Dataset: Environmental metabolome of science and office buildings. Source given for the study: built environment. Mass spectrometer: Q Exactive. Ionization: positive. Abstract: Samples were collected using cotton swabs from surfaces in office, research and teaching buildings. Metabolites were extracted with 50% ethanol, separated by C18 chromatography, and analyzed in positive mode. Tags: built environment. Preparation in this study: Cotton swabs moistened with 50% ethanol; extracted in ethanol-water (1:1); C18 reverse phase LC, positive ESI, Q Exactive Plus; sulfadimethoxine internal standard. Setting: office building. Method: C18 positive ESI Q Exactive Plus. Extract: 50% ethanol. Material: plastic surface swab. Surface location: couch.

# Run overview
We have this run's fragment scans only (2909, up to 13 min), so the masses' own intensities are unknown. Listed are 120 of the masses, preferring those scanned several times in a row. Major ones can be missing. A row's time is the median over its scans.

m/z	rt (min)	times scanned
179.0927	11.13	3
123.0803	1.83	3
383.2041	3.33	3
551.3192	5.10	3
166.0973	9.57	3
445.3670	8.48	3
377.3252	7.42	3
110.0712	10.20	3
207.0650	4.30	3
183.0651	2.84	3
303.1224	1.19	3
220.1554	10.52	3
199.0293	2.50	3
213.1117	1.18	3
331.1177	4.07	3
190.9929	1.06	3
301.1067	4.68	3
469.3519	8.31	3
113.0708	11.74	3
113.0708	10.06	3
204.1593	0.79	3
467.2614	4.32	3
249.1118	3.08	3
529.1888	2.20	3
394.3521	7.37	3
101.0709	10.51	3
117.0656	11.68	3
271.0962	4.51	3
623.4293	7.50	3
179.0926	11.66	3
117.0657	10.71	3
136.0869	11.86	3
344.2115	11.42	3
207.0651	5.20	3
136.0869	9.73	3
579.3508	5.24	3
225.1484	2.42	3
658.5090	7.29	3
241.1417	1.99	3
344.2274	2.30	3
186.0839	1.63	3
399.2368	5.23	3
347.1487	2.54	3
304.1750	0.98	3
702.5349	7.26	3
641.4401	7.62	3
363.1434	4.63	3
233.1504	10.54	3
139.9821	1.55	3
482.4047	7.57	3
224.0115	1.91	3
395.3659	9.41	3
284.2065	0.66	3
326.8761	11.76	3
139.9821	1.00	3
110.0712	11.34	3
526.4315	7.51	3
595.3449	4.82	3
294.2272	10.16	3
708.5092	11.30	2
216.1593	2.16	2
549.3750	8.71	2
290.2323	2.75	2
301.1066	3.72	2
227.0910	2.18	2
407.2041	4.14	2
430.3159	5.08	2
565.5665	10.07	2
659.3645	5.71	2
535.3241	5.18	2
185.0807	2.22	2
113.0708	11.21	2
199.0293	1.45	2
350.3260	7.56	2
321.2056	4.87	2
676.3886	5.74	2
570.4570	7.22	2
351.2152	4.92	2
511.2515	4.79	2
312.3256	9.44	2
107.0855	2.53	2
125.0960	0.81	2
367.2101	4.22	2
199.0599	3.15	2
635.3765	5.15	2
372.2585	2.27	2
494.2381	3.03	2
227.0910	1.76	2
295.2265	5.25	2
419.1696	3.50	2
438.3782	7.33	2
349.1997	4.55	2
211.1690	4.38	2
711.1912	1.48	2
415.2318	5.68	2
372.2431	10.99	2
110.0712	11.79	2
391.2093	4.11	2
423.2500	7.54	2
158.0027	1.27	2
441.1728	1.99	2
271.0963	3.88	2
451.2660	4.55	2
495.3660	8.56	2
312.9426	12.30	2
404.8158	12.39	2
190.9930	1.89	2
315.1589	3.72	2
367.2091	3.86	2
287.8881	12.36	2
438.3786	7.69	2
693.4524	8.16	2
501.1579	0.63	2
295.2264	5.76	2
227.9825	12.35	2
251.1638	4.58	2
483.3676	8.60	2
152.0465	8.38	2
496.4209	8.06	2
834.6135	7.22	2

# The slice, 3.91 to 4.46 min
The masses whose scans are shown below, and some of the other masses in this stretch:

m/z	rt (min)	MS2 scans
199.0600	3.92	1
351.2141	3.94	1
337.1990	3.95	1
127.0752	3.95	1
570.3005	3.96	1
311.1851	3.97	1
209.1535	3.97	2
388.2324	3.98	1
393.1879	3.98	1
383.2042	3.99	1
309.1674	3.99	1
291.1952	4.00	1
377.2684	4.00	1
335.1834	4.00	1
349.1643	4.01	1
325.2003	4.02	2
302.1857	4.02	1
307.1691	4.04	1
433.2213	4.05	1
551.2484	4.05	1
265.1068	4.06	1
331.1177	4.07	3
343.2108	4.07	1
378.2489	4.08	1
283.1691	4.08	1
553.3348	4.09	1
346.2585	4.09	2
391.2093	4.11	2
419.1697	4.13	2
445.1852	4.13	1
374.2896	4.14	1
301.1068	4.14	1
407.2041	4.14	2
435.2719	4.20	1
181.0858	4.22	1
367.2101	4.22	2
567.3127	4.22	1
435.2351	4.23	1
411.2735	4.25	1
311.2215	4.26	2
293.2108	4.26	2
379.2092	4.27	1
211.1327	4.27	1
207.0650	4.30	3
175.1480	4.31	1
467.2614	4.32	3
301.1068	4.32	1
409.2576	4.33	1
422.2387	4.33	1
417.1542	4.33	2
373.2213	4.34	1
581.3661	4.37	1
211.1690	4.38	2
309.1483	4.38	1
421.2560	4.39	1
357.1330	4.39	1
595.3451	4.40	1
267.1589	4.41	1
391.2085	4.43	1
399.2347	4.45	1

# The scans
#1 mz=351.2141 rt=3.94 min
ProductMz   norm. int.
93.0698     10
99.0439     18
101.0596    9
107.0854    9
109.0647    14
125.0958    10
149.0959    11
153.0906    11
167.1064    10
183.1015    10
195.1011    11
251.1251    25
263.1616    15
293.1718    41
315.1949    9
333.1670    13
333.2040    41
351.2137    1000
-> C18H32NaO5+; most likely C18H32O5 as [M+Na]+. No structure assigned. This scan alone may not settle the call. (p = 0.89).
Peak formulas, by exact mass:
- 93.0698 = C7H9+
- 99.0439 = C5H7O2+
- 101.0596 = C5H9O2+
- 107.0854 = C8H11+
- 109.0647 = C7H9O+
- 149.0959 = C10H13O+
- 153.0906 = C9H13O2+ (loss of C9H19NaO3)
- 167.1064 = C10H15O2+ (loss of C8H17NaO3)
- 183.1015 = C10H15O3+ (loss of C8H17NaO2)
- 195.1011 = C11H15O3+
- 251.1251 = C12H20NaO4+ (loss of C6H12O)
- 263.1616 = C14H24NaO3+ (loss of C4H8O2)
- 293.1718 = C15H26NaO4+ (loss of C3H6O)
- 333.2040 = C18H30NaO4+ (loss of H2O)
- 351.2137 = C18H32NaO5+ precursor
Structure candidates for C18H32O5 [M+Na]+, most likely first:
- 12-(5-ethyloxolan-2-yl)-7,12-dihydroxydodec-9-enoic acid, CCC1CCC(C(O)CC=CCC(O)CCCCCC(=O)O)O1, p=0.11
- CCC(O)C1CC(O)C(CC=CCCCCCCCC(=O)O)O1, p=0.04
- not listed, p=0.85

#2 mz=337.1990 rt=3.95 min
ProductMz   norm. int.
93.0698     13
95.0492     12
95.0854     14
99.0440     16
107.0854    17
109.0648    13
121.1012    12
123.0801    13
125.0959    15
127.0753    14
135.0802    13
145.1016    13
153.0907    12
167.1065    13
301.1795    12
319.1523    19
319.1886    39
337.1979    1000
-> Losses from the precursor: H2O to 319.1886. Fragments with one fitting formula: 167.1065 C10H15O2+, 135.0802 C9H11O+, 127.0753 C7H11O2+, 123.0801 C8H11O+, 109.0648 C7H9O+, 107.0854 C8H11+, 99.0440 C5H7O2+, 95.0854 C7H11+, 95.0492 C6H7O+, 93.0698 C7H9+.

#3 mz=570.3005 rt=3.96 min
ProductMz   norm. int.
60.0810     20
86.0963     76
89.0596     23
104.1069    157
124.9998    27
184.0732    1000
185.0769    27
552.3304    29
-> Fragments with one fitting formula: 104.1069 C5H14NO+, 86.0963 C5H12N+. Possible markers: 104.1069 (choline).

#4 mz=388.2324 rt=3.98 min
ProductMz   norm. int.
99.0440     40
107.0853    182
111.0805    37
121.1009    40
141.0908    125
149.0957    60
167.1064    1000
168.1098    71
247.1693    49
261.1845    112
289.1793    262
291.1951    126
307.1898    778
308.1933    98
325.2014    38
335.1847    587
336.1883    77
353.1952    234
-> Losses from the precursor: H2O + NH3 to 353.1952. Candidate ion formulas, none certain: C19H34NO7+ 0.80. If C19H34NO7+: assigned ions: 353.1952 C19H29O6+, 335.1847 C19H27O5+, 307.1898 C18H27O4+, 291.1951 C18H27O3+, 289.1793 C18H25O3+, 261.1845 C17H25O2+, 247.1693 C16H23O2+, 167.1064 C10H15O2+, 149.0957 C10H13O+, 141.0908 C8H13O2+, 107.0853 C8H11+, 99.0440 C5H7O2+.

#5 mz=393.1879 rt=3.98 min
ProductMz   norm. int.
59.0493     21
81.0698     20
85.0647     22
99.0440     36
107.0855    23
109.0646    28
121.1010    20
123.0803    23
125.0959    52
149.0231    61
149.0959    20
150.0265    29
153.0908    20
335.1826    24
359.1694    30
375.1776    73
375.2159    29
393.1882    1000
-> Tentative composition C19H30NaO7+. Another ion of the same compound would help confirm this. (p = 0.50).
Peak formulas, by exact mass:
- 59.0493 = C3H7O+
- 81.0698 = C6H9+
- 85.0647 = C5H9O+
- 99.0440 = C5H7O2+
- 107.0855 = C8H11+
- 109.0646 = C7H9O+
- 123.0803 = C8H11O+
- 149.0231 = C8H5O3+
- 149.0959 = C10H13O+
- 153.0908 = C9H13O2+
- 335.1826 = C17H28NaO5+ (loss of C2H2O2)
- 375.1776 = C19H28NaO6+ (loss of H2O)
- 393.1882 = C19H30NaO7+ precursor

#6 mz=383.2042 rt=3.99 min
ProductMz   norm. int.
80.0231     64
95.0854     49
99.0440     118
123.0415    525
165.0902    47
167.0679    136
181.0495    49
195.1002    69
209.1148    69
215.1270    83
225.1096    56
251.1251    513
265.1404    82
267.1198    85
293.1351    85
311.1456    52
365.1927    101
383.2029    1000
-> Tentative composition C18H32NaO7+. (p = 0.56).
Peak formulas, by exact mass:
- 95.0854 = C7H11+
- 99.0440 = C5H7O2+
- 123.0415 = C5H8NaO2+
- 165.0902 = C10H13O2+
- 167.0679 = C7H12NaO3+
- 181.0495 = C9H9O4+
- 209.1148 = C10H18NaO3+ (loss of C8H14O4)
- 215.1270 = C11H19O4+ (loss of C7H13NaO3)
- 225.1096 = C10H18NaO4+ (loss of C8H14O3)
- 251.1251 = C12H20NaO4+ (loss of C6H12O3)
- 265.1404 = C13H22NaO4+ (loss of C5H10O3)
- 267.1198 = C12H20NaO5+ (loss of C6H12O2)
- 293.1351 = C14H22NaO5+ (loss of C4H10O2)
- 311.1456 = C14H24NaO6+ (loss of C4H8O)
- 365.1927 = C18H30NaO6+ (loss of H2O)
- 383.2029 = C18H32NaO7+ precursor

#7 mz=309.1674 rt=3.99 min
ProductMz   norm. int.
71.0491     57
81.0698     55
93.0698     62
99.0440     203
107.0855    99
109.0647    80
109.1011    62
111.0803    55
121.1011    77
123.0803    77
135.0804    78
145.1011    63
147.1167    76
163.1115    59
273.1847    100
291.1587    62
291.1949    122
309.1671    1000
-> Fragments with one fitting formula: 163.1115 C11H15O+, 147.1167 C11H15+, 145.1011 C11H13+, 123.0803 C8H11O+, 111.0803 C7H11O+, 109.1011 C8H13+, 109.0647 C7H9O+, 107.0855 C8H11+, 99.0440 C5H7O2+, 93.0698 C7H9+, 81.0698 C6H9+, 71.0491 C4H7O+.

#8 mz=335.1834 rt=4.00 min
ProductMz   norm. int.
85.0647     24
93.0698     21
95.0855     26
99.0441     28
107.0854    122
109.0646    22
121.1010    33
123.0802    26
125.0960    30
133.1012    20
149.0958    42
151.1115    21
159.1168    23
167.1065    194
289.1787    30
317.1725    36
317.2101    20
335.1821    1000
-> Losses from the precursor: H2O to 317.1725, CH2O2 to 289.1787. Fragments with one fitting formula: 167.1065 C10H15O2+, 159.1168 C12H15+, 151.1115 C10H15O+, 149.0958 C10H13O+, 133.1012 C10H13+, 123.0802 C8H11O+, 109.0646 C7H9O+, 107.0854 C8H11+, 99.0441 C5H7O2+, 95.0855 C7H11+, 93.0698 C7H9+, 85.0647 C5H9O+.

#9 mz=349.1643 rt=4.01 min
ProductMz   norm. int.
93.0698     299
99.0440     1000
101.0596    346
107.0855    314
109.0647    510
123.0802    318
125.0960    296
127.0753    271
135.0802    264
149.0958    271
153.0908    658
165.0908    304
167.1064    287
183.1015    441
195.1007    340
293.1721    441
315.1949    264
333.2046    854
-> C19H25O6+; most likely C19H24O6 as [M+H]+. No structure assigned. (p = 0.85).
Peak formulas, by exact mass:
- 93.0698 = C7H9+
- 99.0440 = C5H7O2+
- 101.0596 = C5H9O2+
- 107.0855 = C8H11+
- 109.0647 = C7H9O+
- 123.0802 = C8H11O+
- 127.0753 = C7H11O2+
- 135.0802 = C9H11O+
- 149.0958 = C10H13O+
- 153.0908 = C9H13O2+ (loss of C10H12O4)
- 165.0908 = C10H13O2+ (loss of C9H12O4)
- 167.1064 = C10H15O2+ (loss of C9H10O4)
- 183.1015 = C10H15O3+ (loss of C9H10O3)
- 195.1007 = C11H15O3+ (loss of C8H10O3)
Structure candidates, most likely first:
- Artesunate, CC1CCC2C(C)C(OC(=O)CCC(=O)O)OC3OC4(C)CCC1C32OO4 as [M+H-2H2O]+, p=0.17
- C=C(C)C1CC=C2C(=O)OC(CC3(C)CC(=O)C(CC(=O)C1)O3)C2O as [M+H]+, p=0.06
- Trichothecinol A, CC=CC(=O)OC1C(O)C2OC3C=C(C)C(=O)CC3(C)C1(C)C21CO1 as [M+H]+, p=0.04
- CC=CC1(O)OC2CC3(C)OC(=CC3=O)C(C)CC3OC(=O)C1(C)C32 as [M+H]+, p=0.03
- not listed, p=0.70

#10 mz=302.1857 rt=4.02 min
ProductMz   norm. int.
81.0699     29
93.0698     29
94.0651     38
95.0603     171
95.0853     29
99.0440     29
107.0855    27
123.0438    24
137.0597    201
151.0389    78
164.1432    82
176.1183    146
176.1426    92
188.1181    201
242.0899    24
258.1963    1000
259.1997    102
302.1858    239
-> Level 4: C17H23N3O2 | [M+H]+.
Peak formulas, by exact mass:
- 95.0603 = C5H7N2+
- 137.0597 = C8H9O2+ (loss of C9H15N3)
- 164.1432 = C11H18N+ (loss of C6H6N2O2)
- 176.1183 = C10H14N3+ (loss of C7H10O2)
- 176.1426 = C12H18N+ (loss of C5H6N2O2)
- 188.1181 = C11H14N3+ (loss of C6H10O2)
- 258.1963 = C16H24N3+ (loss of CO2)
- 302.1858 = C17H24N3O2+ precursor

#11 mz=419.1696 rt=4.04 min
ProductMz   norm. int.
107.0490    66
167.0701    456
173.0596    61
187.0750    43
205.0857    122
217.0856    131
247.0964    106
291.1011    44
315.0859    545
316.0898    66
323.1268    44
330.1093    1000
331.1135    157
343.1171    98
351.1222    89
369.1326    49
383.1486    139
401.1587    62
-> [M+H]+ of C22H26O8; probably syringaresinol, COc1cc(C2OCC3C(c4cc(OC)c(O)c(OC)c4)OCC23)cc(OC)c1O or a near isomer. (p = 0.80).
Peak formulas, by exact mass:
- 107.0490 = C7H7O+
- 167.0701 = C9H11O3+
- 173.0596 = C11H9O2+
- 187.0750 = C12H11O2+
- 205.0857 = C12H13O3+
- 217.0856 = C13H13O3+
- 247.0964 = C14H15O4+ (loss of C8H12O4)
- 291.1011 = C19H15O3+
- 315.0859 = C17H15O6+ (loss of C5H12O2)
- 323.1268 = C20H19O4+
- 330.1093 = C18H18O6+•
- 343.1171 = C19H19O6+ (loss of C3H8O2)
- 351.1222 = C21H19O5+
- 369.1326 = C21H21O6+
- 383.1486 = C22H23O6+ (loss of 2 H2O)
- 401.1587 = C22H25O7+ (loss of H2O)
Structure candidates for C22H26O8 [M+H]+, most likely first:
- syringaresinol, COc1cc(C2OCC3C(c4cc(OC)c(O)c(OC)c4)OCC23)cc(OC)c1O, p=0.34
- not listed, p=0.66

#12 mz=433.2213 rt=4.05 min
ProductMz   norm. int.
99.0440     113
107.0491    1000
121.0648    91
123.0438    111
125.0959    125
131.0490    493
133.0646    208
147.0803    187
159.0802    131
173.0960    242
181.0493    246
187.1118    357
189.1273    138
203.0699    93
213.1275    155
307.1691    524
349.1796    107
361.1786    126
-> Candidate ion formulas, none certain: C24H33O7+ 0.89. If right, neutral C24H32O7, [M+H]+. If C24H33O7+: assigned ions: 361.1786 C24H25O3+, 349.1796 C23H25O3+, 307.1691 C21H23O2+, 213.1275 C15H17O+, 203.0699 C12H11O3+, 189.1273 C13H17O+, 187.1118 C13H15O+, 181.0493 C9H9O4+, 173.0960 C12H13O+, 159.0802 C11H11O+, 147.0803 C10H11O+, 133.0646 C9H9O+, 131.0490 C9H7O+, 123.0438 C7H7O2+, 121.0648 C8H9O+, 107.0491 C7H7O+, 99.0440 C5H7O2+.

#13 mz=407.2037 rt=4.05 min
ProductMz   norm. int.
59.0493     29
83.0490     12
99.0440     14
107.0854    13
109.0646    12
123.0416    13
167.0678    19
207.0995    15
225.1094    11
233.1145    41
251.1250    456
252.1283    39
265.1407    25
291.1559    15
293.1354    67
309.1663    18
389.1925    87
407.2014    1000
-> Tentative composition C20H32NaO7+. This scan alone may not settle the call. (p = 0.79).
Peak formulas, by exact mass:
- 59.0493 = C3H7O+
- 167.0678 = C7H12NaO3+
- 233.1145 = C12H18NaO3+ (loss of C8H14O4)
- 251.1250 = C12H20NaO4+ (loss of C8H12O3)
- 265.1407 = C13H22NaO4+ (loss of C7H10O3)
- 293.1354 = C14H22NaO5+ (loss of C6H10O2)
- 389.1925 = C20H30NaO6+ (loss of H2O)
- 407.2014 = C20H32NaO7+ precursor

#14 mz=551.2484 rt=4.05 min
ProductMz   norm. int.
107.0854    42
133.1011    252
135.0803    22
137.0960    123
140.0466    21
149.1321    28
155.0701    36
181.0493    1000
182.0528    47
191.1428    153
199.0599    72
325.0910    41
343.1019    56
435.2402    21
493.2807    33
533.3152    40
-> C28H39O11+; most likely C28H38O11 as [M+H]+. No structure assigned. (p = 0.96).
Peak formulas, by exact mass:
- 107.0854 = C8H11+
- 133.1011 = C10H13+
- 137.0960 = C9H13O+
- 181.0493 = C9H9O4+
- 191.1428 = C13H19O+
- 199.0599 = C9H11O5+
- 325.0910 = C15H17O8+
- 343.1019 = C15H19O9+
Structure candidates for C28H38O11 [M+H]+, most likely first:
- COc1cc(C(=O)OCC2OC(OC(C)C=CC3C(C)=CC(=O)CC3(C)C)C(O)C(O)C2O)cc(OC)c1O (in silico), p=0.22
- not listed, p=0.78

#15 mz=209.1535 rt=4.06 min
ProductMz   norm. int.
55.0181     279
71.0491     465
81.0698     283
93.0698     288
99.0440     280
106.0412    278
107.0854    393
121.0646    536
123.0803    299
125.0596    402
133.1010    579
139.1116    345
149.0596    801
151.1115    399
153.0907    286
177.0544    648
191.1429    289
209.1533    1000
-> C13H21O2+; most likely C13H20O2 as [M+H]+. No structure assigned. (p = 0.92).
Peak formulas, by exact mass:
- 55.0181 = C3H3O+ (loss of C10H18O)
- 71.0491 = C4H7O+ (loss of C9H14O)
- 81.0698 = C6H9+ (loss of C7H12O2)
- 93.0698 = C7H9+ (loss of C6H12O2)
- 99.0440 = C5H7O2+ (loss of C8H14)
- 106.0412 = C7H6O+•
- 107.0854 = C8H11+ (loss of C5H10O2)
- 121.0646 = C8H9O+ (loss of C5H12O)
- 123.0803 = C8H11O+ (loss of C5H10O)
- 125.0596 = C7H9O2+ (loss of C6H12)
- 133.1010 = C10H13+ (loss of C3H8O2)
- 139.1116 = C9H15O+ (loss of C4H6O)
- 151.1115 = C10H15O+ (loss of C3H6O)
- 153.0907 = C9H13O2+ (loss of C4H8)
- 191.1429 = C13H19O+ (loss of H2O)
- 209.1533 = C13H21O2+ precursor

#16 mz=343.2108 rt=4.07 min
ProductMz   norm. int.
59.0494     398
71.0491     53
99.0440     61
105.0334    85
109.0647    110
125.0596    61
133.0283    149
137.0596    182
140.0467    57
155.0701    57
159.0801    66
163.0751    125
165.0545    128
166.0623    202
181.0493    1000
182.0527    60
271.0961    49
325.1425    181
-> Likely metal adduct ion. (p = 0.51)

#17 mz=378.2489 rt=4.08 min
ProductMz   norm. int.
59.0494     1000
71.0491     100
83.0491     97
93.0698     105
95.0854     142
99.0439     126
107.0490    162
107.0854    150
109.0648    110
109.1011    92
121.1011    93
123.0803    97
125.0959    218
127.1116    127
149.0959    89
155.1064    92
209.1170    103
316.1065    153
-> C18H36NO7+; most likely C18H32O7 as [M+NH4]+. No structure assigned. (p = 0.95).
Peak formulas, by exact mass:
- 59.0494 = C3H7O+
- 71.0491 = C4H7O+
- 83.0491 = C5H7O+
- 93.0698 = C7H9+
- 95.0854 = C7H11+
- 99.0439 = C5H7O2+
- 107.0490 = C7H7O+
- 107.0854 = C8H11+
- 109.0648 = C7H9O+
- 109.1011 = C8H13+
- 123.0803 = C8H11O+
- 127.1116 = C8H15O+
- 149.0959 = C10H13O+
- 155.1064 = C9H15O2+

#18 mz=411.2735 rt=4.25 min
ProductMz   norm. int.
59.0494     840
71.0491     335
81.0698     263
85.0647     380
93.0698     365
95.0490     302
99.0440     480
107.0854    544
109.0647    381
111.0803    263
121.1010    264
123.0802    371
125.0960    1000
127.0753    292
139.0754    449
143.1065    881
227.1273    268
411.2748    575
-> Composition C23H39O6+; not identified further. (p = 1.00).
Peak formulas, by exact mass:
- 59.0494 = C3H7O+
- 71.0491 = C4H7O+
- 81.0698 = C6H9+
- 85.0647 = C5H9O+
- 93.0698 = C7H9+
- 95.0490 = C6H7O+
- 99.0440 = C5H7O2+
- 107.0854 = C8H11+
- 109.0647 = C7H9O+
- 111.0803 = C7H11O+
- 123.0802 = C8H11O+
- 127.0753 = C7H11O2+
- 139.0754 = C8H11O2+
- 143.1065 = C8H15O2+
- 227.1273 = C12H19O4+ (loss of C11H20O2)
- 411.2748 = C23H39O6+ precursor

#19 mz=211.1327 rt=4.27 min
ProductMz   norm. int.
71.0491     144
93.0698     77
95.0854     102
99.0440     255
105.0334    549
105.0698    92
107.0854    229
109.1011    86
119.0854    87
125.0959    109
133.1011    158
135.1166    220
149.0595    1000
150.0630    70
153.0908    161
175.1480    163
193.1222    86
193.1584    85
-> Composition C12H19O3+; not identified further. (p = 1.00).
Peak formulas, by exact mass:
- 71.0491 = C4H7O+ (loss of C8H12O2)
- 93.0698 = C7H9+ (loss of C5H10O3)
- 95.0854 = C7H11+ (loss of C5H8O3)
- 99.0440 = C5H7O2+ (loss of C7H12O)
- 105.0334 = C7H5O+
- 105.0698 = C8H9+ (loss of C4H10O3)
- 107.0854 = C8H11+ (loss of C4H8O3)
- 109.1011 = C8H13+ (loss of C4H6O3)
- 119.0854 = C9H11+ (loss of C3H8O3)
- 133.1011 = C10H13+ (loss of C2H6O3)
- 135.1166 = C10H15+ (loss of C2H4O3)
- 149.0595 = C9H9O2+
- 153.0908 = C9H13O2+ (loss of C3H6O)
- 193.1222 = C12H17O2+ (loss of H2O)

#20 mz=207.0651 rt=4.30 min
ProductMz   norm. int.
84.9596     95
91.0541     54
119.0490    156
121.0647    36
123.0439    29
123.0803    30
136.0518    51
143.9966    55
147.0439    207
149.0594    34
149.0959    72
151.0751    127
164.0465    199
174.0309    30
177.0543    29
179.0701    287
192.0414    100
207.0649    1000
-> Composition C11H11O4+; not identified further. (p = 1.00).
Peak formulas, by exact mass:
- 91.0541 = C7H7+ (loss of C4H4O4)
- 119.0490 = C8H7O+ (loss of C3H4O3)
- 121.0647 = C8H9O+ (loss of C3H2O3)
- 123.0439 = C7H7O2+ (loss of C4H4O2)
- 123.0803 = C8H11O+ (loss of C3O3)
- 136.0518 = C8H8O2+•
- 147.0439 = C9H7O2+ (loss of C2H4O2)
- 149.0594 = C9H9O2+ (loss of C2H2O2)
- 151.0751 = C9H11O2+ (loss of C2O2)
- 164.0465 = C9H8O3+•
- 174.0309 = C10H6O3+•
- 177.0543 = C10H9O3+ (loss of CH2O)
- 179.0701 = C10H11O3+ (loss of CO)
- 192.0414 = C10H8O4+•
- 207.0649 = C11H11O4+ precursor

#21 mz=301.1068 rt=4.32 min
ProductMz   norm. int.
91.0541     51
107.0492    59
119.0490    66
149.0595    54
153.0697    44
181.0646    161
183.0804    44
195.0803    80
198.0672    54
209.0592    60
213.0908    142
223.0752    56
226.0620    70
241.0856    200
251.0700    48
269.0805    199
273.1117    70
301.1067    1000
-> C17H17O5+; most likely C17H16O5 as [M+H]+. No structure assigned. (p = 0.97).
Peak formulas, by exact mass:
- 91.0541 = C7H7+
- 107.0492 = C7H7O+ (loss of C10H10O4)
- 119.0490 = C8H7O+ (loss of C9H10O4)
- 149.0595 = C9H9O2+ (loss of C8H8O3)
- 153.0697 = C12H9+ (loss of C5H8O5)
- 181.0646 = C13H9O+ (loss of C4H8O4)
- 183.0804 = C13H11O+ (loss of C4H6O4)
- 195.0803 = C14H11O+ (loss of C3H6O4)
- 198.0672 = C13H10O2+•
- 209.0592 = C14H9O2+ (loss of C3H8O3)
- 213.0908 = C14H13O2+ (loss of C3H4O3)
- 223.0752 = C15H11O2+ (loss of C2H6O3)
- 226.0620 = C14H10O3+•
- 241.0856 = C15H13O3+ (loss of C2H4O2)
- 251.0700 = C16H11O3+
- 269.0805 = C16H13O4+ (loss of CH4O)
- 273.1117 = C16H17O4+ (loss of CO)
- 301.1067 = C17H17O5+ precursor

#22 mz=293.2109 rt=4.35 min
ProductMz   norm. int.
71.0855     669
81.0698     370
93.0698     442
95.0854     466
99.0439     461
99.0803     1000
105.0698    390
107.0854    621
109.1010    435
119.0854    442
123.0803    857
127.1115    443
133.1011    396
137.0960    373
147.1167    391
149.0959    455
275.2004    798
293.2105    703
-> Composition C18H29O3+; not identified further. (p = 1.00).
Peak formulas, by exact mass:
- 71.0855 = C5H11+
- 81.0698 = C6H9+
- 93.0698 = C7H9+
- 95.0854 = C7H11+ (loss of C11H18O3)
- 99.0439 = C5H7O2+ (loss of C13H22O)
- 99.0803 = C6H11O+ (loss of C12H18O2)
- 105.0698 = C8H9+ (loss of C10H20O3)
- 107.0854 = C8H11+ (loss of C10H18O3)
- 109.1010 = C8H13+ (loss of C10H16O3)
- 119.0854 = C9H11+ (loss of C9H18O3)
- 123.0803 = C8H11O+ (loss of C10H18O2)
- 127.1115 = C8H15O+ (loss of C10H14O2)
- 133.1011 = C10H13+ (loss of C8H16O3)
- 137.0960 = C9H13O+ (loss of C9H16O2)
- 147.1167 = C11H15+ (loss of C7H14O3)
- 149.0959 = C10H13O+ (loss of C8H16O2)
- 275.2004 = C18H27O2+ (loss of H2O)
- 293.2105 = C18H29O3+ precursor

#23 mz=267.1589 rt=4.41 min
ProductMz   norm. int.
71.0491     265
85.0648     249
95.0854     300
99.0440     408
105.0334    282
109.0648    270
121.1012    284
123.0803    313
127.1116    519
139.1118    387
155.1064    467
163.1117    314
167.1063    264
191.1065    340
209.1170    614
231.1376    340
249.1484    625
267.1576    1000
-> Composition C15H23O4+; not identified further. (p = 1.00).
Peak formulas, by exact mass:
- 71.0491 = C4H7O+ (loss of C11H16O3)
- 85.0648 = C5H9O+ (loss of C10H14O3)
- 95.0854 = C7H11+ (loss of C8H12O4)
- 99.0440 = C5H7O2+ (loss of C10H16O2)
- 105.0334 = C7H5O+ (loss of C8H18O3)
- 109.0648 = C7H9O+ (loss of C8H14O3)
- 123.0803 = C8H11O+ (loss of C7H12O3)
- 127.1116 = C8H15O+ (loss of C7H8O3)
- 139.1118 = C9H15O+ (loss of C6H8O3)
- 155.1064 = C9H15O2+ (loss of C6H8O2)
- 163.1117 = C11H15O+ (loss of C4H8O3)
- 167.1063 = C10H15O2+ (loss of C5H8O2)
- 191.1065 = C12H15O2+ (loss of C3H8O2)
- 209.1170 = C12H17O3+ (loss of C3H6O)
- 231.1376 = C15H19O2+ (loss of 2 H2O)
- 249.1484 = C15H21O3+ (loss of H2O)
- 267.1576 = C15H23O4+ precursor

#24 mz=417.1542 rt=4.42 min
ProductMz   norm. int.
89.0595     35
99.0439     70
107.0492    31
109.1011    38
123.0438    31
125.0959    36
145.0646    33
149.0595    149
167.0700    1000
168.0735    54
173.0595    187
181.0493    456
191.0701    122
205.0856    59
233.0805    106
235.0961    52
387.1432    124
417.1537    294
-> Composition C22H25O8+; not identified further. (p = 0.96).
Peak formulas, by exact mass:
- 99.0439 = C5H7O2+
- 149.0595 = C9H9O2+
- 167.0700 = C9H11O3+
- 173.0595 = C11H9O2+
- 181.0493 = C9H9O4+
- 191.0701 = C11H11O3+
- 205.0856 = C12H13O3+
- 233.0805 = C13H13O4+ (loss of C9H12O4)
- 235.0961 = C13H15O4+ (loss of C9H10O4)
- 387.1432 = C21H23O7+ (loss of CH2O)
- 417.1537 = C22H25O8+ precursor

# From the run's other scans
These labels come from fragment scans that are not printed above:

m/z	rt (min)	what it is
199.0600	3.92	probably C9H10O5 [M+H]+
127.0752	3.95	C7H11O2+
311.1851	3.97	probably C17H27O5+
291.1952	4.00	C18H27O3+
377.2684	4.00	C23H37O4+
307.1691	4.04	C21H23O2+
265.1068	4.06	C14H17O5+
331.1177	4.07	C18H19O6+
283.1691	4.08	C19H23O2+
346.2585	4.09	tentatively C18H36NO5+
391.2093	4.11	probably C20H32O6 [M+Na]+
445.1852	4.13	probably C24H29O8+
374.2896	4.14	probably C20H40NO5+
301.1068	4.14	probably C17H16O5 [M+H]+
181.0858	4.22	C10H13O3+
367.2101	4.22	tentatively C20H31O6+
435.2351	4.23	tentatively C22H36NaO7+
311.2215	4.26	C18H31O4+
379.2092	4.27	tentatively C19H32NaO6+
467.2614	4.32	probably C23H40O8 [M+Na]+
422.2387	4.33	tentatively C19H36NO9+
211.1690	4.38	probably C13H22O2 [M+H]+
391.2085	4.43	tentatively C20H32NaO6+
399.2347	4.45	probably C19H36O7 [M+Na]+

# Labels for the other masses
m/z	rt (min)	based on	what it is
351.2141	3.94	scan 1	probably C18H32O5 [M+Na]+
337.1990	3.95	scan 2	unknown
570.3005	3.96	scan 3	unknown
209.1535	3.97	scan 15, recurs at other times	probably C13H20O2 [M+H]+ (perhaps background, or a peak's tail)
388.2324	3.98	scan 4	unknown
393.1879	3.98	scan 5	tentatively C19H30NaO7+
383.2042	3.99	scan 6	tentatively C18H32NaO7+
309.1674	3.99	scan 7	unknown
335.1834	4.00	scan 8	unknown
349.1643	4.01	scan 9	probably C19H24O6 [M+H]+
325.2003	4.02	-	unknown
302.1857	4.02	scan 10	probably C17H23N3O2 [M+H]+
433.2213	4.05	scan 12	unknown
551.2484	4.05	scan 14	probably C28H38O11 [M+H]+
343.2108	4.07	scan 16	probably a metal adduct ion
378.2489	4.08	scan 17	probably C18H32O7 [M+NH4]+
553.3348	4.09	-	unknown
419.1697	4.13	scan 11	likely syringaresinol or an isomer, C22H26O8 [M+H]+
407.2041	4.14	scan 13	tentatively C20H32NaO7+
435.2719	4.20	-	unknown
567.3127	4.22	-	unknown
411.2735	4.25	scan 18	C23H39O6+
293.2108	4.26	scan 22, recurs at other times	C18H29O3+ (perhaps background, or a peak's tail)
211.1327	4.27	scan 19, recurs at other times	C12H19O3+ (perhaps background, or a peak's tail)
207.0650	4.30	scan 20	C11H11O4+
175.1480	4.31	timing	probably [M+H-2H2O]+ of the molecule that gives 211.1690 (C13H22O2)
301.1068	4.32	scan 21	probably C17H16O5 [M+H]+
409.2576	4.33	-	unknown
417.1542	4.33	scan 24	C22H25O8+
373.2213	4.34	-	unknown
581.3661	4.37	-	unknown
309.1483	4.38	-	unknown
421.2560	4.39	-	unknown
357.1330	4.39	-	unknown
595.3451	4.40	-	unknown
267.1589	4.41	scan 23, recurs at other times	C15H23O4+ (perhaps background, or a peak's tail)

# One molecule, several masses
- At 4.38 min, 2 masses probably come from one molecule, C13H22O2: 211.1690 [M+H]+ and 175.1480 [M+H-2H2O]+.